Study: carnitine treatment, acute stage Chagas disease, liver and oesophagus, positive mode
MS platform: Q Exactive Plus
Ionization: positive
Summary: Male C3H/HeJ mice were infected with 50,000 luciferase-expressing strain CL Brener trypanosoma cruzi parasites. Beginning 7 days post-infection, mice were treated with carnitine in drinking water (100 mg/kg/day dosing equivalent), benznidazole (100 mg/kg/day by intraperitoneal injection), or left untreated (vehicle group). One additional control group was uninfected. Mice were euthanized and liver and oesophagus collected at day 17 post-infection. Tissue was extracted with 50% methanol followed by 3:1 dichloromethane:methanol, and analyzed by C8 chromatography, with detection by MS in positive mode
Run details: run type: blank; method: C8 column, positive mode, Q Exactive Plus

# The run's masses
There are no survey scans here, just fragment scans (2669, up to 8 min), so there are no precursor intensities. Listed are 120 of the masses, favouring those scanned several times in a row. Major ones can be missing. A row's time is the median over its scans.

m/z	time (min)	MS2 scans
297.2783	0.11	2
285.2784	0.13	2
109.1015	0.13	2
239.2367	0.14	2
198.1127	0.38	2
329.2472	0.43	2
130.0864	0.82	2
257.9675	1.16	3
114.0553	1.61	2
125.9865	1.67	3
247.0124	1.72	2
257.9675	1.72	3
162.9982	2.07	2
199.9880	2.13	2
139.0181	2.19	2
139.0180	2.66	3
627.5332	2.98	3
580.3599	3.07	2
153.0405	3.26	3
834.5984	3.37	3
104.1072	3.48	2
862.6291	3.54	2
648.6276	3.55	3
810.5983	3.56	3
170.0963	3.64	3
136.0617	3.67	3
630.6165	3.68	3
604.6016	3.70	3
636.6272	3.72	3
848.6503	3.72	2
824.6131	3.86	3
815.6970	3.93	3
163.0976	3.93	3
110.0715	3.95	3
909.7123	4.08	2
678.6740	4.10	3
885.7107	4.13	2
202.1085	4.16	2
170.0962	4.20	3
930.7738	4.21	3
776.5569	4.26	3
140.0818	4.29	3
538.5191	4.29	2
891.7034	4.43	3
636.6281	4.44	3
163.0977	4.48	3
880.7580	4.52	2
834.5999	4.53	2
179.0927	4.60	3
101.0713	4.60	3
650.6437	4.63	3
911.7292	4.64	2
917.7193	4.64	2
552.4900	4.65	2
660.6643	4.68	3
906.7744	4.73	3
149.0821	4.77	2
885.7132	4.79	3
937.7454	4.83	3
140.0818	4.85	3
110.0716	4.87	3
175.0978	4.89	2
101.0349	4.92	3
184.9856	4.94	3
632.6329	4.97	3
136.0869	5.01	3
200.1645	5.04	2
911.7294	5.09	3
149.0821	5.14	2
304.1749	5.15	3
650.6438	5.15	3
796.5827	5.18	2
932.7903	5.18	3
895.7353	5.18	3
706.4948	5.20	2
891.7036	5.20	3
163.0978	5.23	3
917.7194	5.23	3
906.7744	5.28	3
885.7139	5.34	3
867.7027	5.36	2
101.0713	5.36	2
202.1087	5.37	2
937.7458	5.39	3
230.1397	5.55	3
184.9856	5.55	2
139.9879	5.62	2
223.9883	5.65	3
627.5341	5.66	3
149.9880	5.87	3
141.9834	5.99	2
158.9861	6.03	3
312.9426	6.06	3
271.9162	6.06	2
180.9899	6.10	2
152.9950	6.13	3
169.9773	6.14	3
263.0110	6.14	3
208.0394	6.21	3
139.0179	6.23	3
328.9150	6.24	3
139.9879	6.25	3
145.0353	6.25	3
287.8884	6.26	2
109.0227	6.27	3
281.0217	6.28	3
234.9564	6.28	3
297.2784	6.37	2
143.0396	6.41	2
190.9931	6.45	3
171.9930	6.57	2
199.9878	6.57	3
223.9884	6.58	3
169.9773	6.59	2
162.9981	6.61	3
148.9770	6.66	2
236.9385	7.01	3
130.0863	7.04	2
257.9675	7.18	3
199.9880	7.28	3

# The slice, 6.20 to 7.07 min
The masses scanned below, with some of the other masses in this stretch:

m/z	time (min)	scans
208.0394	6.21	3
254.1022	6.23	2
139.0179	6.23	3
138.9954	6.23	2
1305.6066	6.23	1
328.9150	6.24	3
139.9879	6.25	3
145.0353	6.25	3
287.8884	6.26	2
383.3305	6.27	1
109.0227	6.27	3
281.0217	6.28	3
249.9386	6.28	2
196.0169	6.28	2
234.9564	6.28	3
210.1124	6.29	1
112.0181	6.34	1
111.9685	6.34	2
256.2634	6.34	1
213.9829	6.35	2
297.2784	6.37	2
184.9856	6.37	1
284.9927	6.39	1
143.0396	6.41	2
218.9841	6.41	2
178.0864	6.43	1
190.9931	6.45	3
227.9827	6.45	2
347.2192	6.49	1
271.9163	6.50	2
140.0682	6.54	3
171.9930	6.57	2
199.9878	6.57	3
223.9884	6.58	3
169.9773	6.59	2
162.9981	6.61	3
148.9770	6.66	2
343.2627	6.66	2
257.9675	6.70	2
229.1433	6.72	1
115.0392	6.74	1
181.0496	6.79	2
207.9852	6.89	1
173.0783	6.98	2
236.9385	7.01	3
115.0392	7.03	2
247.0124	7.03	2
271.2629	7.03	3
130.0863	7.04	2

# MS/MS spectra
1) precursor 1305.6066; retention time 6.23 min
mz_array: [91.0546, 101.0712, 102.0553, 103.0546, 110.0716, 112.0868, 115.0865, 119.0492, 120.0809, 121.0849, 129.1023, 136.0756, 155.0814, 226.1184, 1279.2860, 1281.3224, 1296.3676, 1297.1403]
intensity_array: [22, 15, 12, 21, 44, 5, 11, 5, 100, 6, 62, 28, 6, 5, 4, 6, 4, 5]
By mass alone: 120.0809 C8H10N+, 115.0865 C5H11N2O+, 112.0868 C5H10N3+, 110.0716 C5H8N3+, 103.0546 C8H7+, 102.0553 C4H8NO2+, 101.0712 C4H9N2O+, 91.0546 C7H7+.

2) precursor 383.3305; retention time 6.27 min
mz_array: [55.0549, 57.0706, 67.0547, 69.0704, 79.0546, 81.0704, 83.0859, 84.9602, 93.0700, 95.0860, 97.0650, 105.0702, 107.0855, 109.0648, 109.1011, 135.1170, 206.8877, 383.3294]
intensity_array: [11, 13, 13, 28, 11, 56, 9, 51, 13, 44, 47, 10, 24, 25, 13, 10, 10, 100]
By mass alone: 135.1170 C10H15+, 109.1011 C8H13+, 107.0855 C8H11+, 105.0702 C8H9+, 97.0650 C6H9O+, 95.0860 C7H11+, 93.0700 C7H9+, 83.0859 C6H11+, 81.0704 C6H9+, 79.0546 C6H7+, 69.0704 C5H9+, 67.0547 C5H7+, 57.0706 C4H9+, 55.0549 C4H7+.

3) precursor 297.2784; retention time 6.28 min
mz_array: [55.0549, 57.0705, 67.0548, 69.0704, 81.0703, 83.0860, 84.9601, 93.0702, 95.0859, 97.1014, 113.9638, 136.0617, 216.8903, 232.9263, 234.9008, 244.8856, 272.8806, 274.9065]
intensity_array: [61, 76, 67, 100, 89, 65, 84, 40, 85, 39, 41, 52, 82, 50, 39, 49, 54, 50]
C19H37O2+; most likely C19H36O2 as [M+H]+. No structure assigned. This scan alone may not settle the call. Estimated probability 0.77.
Annotated peaks: 55.0549: C4H7+; 57.0705: C4H9+; 67.0548: C5H7+; 69.0704: C5H9+; 81.0703: C6H9+; 83.0860: C6H11+; 93.0702: C7H9+; 95.0859: C7H11+; 97.1014: C7H13+

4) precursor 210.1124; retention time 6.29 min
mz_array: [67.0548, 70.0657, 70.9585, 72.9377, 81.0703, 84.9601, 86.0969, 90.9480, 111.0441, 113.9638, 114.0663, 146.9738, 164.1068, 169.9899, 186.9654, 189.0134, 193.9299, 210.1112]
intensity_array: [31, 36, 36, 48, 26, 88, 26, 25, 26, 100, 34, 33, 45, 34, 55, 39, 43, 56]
Precursor loses CH2O2 to 164.1068, C5H7NO3 to 81.0703. By mass alone: 86.0969 C5H12N+, 81.0703 C6H9+, 70.0657 C4H8N+, 67.0548 C5H7+.

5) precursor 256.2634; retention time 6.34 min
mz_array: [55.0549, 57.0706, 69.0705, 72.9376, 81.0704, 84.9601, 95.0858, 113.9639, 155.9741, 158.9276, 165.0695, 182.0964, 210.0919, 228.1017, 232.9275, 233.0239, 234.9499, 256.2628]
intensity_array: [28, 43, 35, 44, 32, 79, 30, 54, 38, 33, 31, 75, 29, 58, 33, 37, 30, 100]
By mass alone: 69.0705 C5H9+, 57.0706 C4H9+, 55.0549 C4H7+.

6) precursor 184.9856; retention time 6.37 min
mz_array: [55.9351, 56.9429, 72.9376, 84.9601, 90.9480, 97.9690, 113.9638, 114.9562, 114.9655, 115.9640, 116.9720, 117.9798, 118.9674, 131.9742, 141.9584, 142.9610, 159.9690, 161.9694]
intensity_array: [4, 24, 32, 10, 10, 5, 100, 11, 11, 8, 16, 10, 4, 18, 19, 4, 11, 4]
Likely inorganic or metal-containing ion. Estimated probability 0.80.

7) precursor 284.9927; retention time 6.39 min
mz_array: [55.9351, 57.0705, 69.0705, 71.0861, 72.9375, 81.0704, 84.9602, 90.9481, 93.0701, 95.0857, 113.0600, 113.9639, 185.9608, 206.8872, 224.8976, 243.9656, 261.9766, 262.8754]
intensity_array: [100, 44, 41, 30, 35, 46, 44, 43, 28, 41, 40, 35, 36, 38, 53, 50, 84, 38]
Likely inorganic or metal-containing ion. Estimated probability 0.80.

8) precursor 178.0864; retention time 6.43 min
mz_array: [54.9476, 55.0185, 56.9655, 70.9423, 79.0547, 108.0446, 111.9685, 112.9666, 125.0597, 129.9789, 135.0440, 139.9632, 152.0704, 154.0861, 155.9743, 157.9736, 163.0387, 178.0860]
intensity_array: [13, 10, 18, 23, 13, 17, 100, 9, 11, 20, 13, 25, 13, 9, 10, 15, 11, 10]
Best ion formula, uncertain: C10H12NO2+. This scan alone may not settle the call. Much of the strong signal is not assigned to this ion.

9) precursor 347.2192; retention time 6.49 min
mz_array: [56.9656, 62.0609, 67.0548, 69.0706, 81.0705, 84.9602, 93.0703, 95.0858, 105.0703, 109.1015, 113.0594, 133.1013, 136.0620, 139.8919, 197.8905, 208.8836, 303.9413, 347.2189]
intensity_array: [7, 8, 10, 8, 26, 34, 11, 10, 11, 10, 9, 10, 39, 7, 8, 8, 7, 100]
Best ion formula, uncertain: C19H32NaO4+. This scan alone may not settle the call. Estimated probability 0.71.
Annotated peaks: 67.0548: C5H7+; 69.0706: C5H9+; 81.0705: C6H9+; 93.0703: C7H9+; 95.0858: C7H11+; 105.0703: C8H9+; 109.1015: C8H13+; 113.0594: C6H9O2+; 133.1013: C10H13+; 347.2189: C19H32NaO4+ (precursor)

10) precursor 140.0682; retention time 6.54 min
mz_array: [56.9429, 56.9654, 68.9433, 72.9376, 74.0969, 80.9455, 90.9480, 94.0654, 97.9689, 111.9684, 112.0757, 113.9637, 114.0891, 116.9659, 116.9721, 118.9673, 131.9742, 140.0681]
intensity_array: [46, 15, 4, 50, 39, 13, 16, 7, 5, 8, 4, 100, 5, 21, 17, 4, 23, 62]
Likely inorganic or metal-containing ion. This scan alone may not settle the call. Estimated probability 0.78.

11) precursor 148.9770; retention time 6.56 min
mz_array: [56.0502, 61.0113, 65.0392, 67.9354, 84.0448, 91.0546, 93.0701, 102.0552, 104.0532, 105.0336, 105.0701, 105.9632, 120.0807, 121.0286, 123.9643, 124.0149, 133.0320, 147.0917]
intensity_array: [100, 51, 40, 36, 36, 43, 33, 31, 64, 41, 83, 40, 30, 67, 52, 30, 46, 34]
Likely inorganic or metal-containing ion. This scan alone may not settle the call. Estimated probability 0.78.

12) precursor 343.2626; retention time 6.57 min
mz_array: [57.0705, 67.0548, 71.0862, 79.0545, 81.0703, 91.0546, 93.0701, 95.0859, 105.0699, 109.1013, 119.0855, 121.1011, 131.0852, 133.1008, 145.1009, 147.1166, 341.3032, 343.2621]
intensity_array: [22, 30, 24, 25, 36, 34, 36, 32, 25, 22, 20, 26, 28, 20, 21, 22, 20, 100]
By mass alone: 147.1166 C11H15+, 145.1009 C11H13+, 133.1008 C10H13+, 131.0852 C10H11+, 121.1011 C9H13+, 119.0855 C9H11+, 109.1013 C8H13+, 105.0699 C8H9+, 95.0859 C7H11+, 93.0701 C7H9+, 91.0546 C7H7+, 81.0703 C6H9+, 79.0545 C6H7+, 71.0862 C5H11+, 67.0548 C5H7+, 57.0705 C4H9+.

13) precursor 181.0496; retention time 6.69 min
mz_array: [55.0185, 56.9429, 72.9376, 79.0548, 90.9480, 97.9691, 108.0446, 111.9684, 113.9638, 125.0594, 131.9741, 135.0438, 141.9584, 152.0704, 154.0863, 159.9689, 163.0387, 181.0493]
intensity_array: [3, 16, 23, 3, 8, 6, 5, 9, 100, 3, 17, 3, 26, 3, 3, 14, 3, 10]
Best ion formula, uncertain: C9H9O4+. This spectrum alone may not be enough to confirm it. Much of the strong signal is not assigned to this ion.

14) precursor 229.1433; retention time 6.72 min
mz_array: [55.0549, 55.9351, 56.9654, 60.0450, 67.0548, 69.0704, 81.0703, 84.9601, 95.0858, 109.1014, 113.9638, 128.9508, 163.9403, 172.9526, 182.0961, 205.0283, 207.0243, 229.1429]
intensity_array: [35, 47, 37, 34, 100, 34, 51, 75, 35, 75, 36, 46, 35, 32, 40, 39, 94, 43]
By mass alone: 109.1014 C8H13+, 95.0858 C7H11+, 81.0703 C6H9+, 69.0704 C5H9+, 67.0548 C5H7+, 55.0549 C4H7+.

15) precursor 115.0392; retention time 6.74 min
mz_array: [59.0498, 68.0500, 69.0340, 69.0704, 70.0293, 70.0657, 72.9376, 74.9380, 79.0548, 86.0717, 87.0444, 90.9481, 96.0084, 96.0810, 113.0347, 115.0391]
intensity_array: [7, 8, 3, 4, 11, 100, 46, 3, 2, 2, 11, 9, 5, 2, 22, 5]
Precursor loses CO to 87.0444. By mass alone: 87.0444 C4H7O2+, 70.0293 C3H4NO+, 59.0498 C3H7O+.

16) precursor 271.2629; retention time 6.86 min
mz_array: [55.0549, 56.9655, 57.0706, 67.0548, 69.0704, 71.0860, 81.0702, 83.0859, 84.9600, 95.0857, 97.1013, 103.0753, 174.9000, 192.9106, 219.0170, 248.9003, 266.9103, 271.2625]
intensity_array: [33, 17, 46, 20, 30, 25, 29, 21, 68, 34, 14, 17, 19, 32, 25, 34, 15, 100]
C17H35O2+; most likely C17H34O2 as [M+H]+. No structure assigned.

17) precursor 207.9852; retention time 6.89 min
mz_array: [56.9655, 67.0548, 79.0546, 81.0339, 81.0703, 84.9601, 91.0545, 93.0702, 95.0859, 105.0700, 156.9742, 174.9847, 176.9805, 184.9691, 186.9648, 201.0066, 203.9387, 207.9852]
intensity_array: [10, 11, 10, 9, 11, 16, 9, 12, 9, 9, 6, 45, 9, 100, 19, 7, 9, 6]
Not annotated.

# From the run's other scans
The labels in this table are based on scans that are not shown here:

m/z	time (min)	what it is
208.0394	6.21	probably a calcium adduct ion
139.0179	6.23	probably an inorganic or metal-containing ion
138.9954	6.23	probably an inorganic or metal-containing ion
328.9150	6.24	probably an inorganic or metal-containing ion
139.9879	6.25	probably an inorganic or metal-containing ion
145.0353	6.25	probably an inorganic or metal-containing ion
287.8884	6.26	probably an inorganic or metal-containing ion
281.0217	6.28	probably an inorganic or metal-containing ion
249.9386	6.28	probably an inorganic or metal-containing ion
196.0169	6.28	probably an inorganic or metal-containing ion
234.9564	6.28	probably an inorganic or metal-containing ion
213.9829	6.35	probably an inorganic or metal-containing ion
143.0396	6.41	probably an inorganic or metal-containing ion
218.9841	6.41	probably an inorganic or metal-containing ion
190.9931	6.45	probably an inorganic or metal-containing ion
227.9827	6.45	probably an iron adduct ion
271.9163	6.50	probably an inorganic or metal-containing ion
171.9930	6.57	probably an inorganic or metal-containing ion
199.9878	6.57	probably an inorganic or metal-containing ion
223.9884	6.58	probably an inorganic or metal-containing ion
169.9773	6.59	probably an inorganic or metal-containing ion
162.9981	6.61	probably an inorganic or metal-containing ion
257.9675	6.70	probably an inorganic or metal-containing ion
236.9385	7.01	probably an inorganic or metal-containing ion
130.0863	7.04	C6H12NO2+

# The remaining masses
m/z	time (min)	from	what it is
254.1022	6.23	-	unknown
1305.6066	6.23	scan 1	unknown
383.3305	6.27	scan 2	unknown
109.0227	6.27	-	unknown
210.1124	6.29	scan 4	unknown
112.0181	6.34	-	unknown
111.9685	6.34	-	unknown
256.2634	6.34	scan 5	unknown
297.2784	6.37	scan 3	probably C19H36O2 [M+H]+
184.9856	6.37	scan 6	probably an inorganic or metal-containing ion
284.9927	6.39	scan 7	probably an inorganic or metal-containing ion
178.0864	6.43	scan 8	tentatively C10H12NO2+ (the spectrum may be mixed)
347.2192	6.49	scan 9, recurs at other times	tentatively C19H32NaO4+ (perhaps background, or a peak's tail)
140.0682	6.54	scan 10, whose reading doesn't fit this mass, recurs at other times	unknown (perhaps background, or a peak's tail)
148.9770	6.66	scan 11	probably an inorganic or metal-containing ion
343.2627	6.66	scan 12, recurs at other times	unknown (perhaps background, or a peak's tail)
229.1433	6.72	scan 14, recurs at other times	unknown (perhaps background, or a peak's tail)
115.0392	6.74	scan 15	unknown
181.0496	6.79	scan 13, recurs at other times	tentatively C9H9O4+ (the spectrum may be mixed) (perhaps background, or a peak's tail)
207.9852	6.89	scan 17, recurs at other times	unknown (perhaps background, or a peak's tail)
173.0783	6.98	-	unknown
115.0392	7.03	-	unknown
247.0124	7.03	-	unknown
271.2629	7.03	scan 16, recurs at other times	probably C17H34O2 [M+H]+ (perhaps background, or a peak's tail)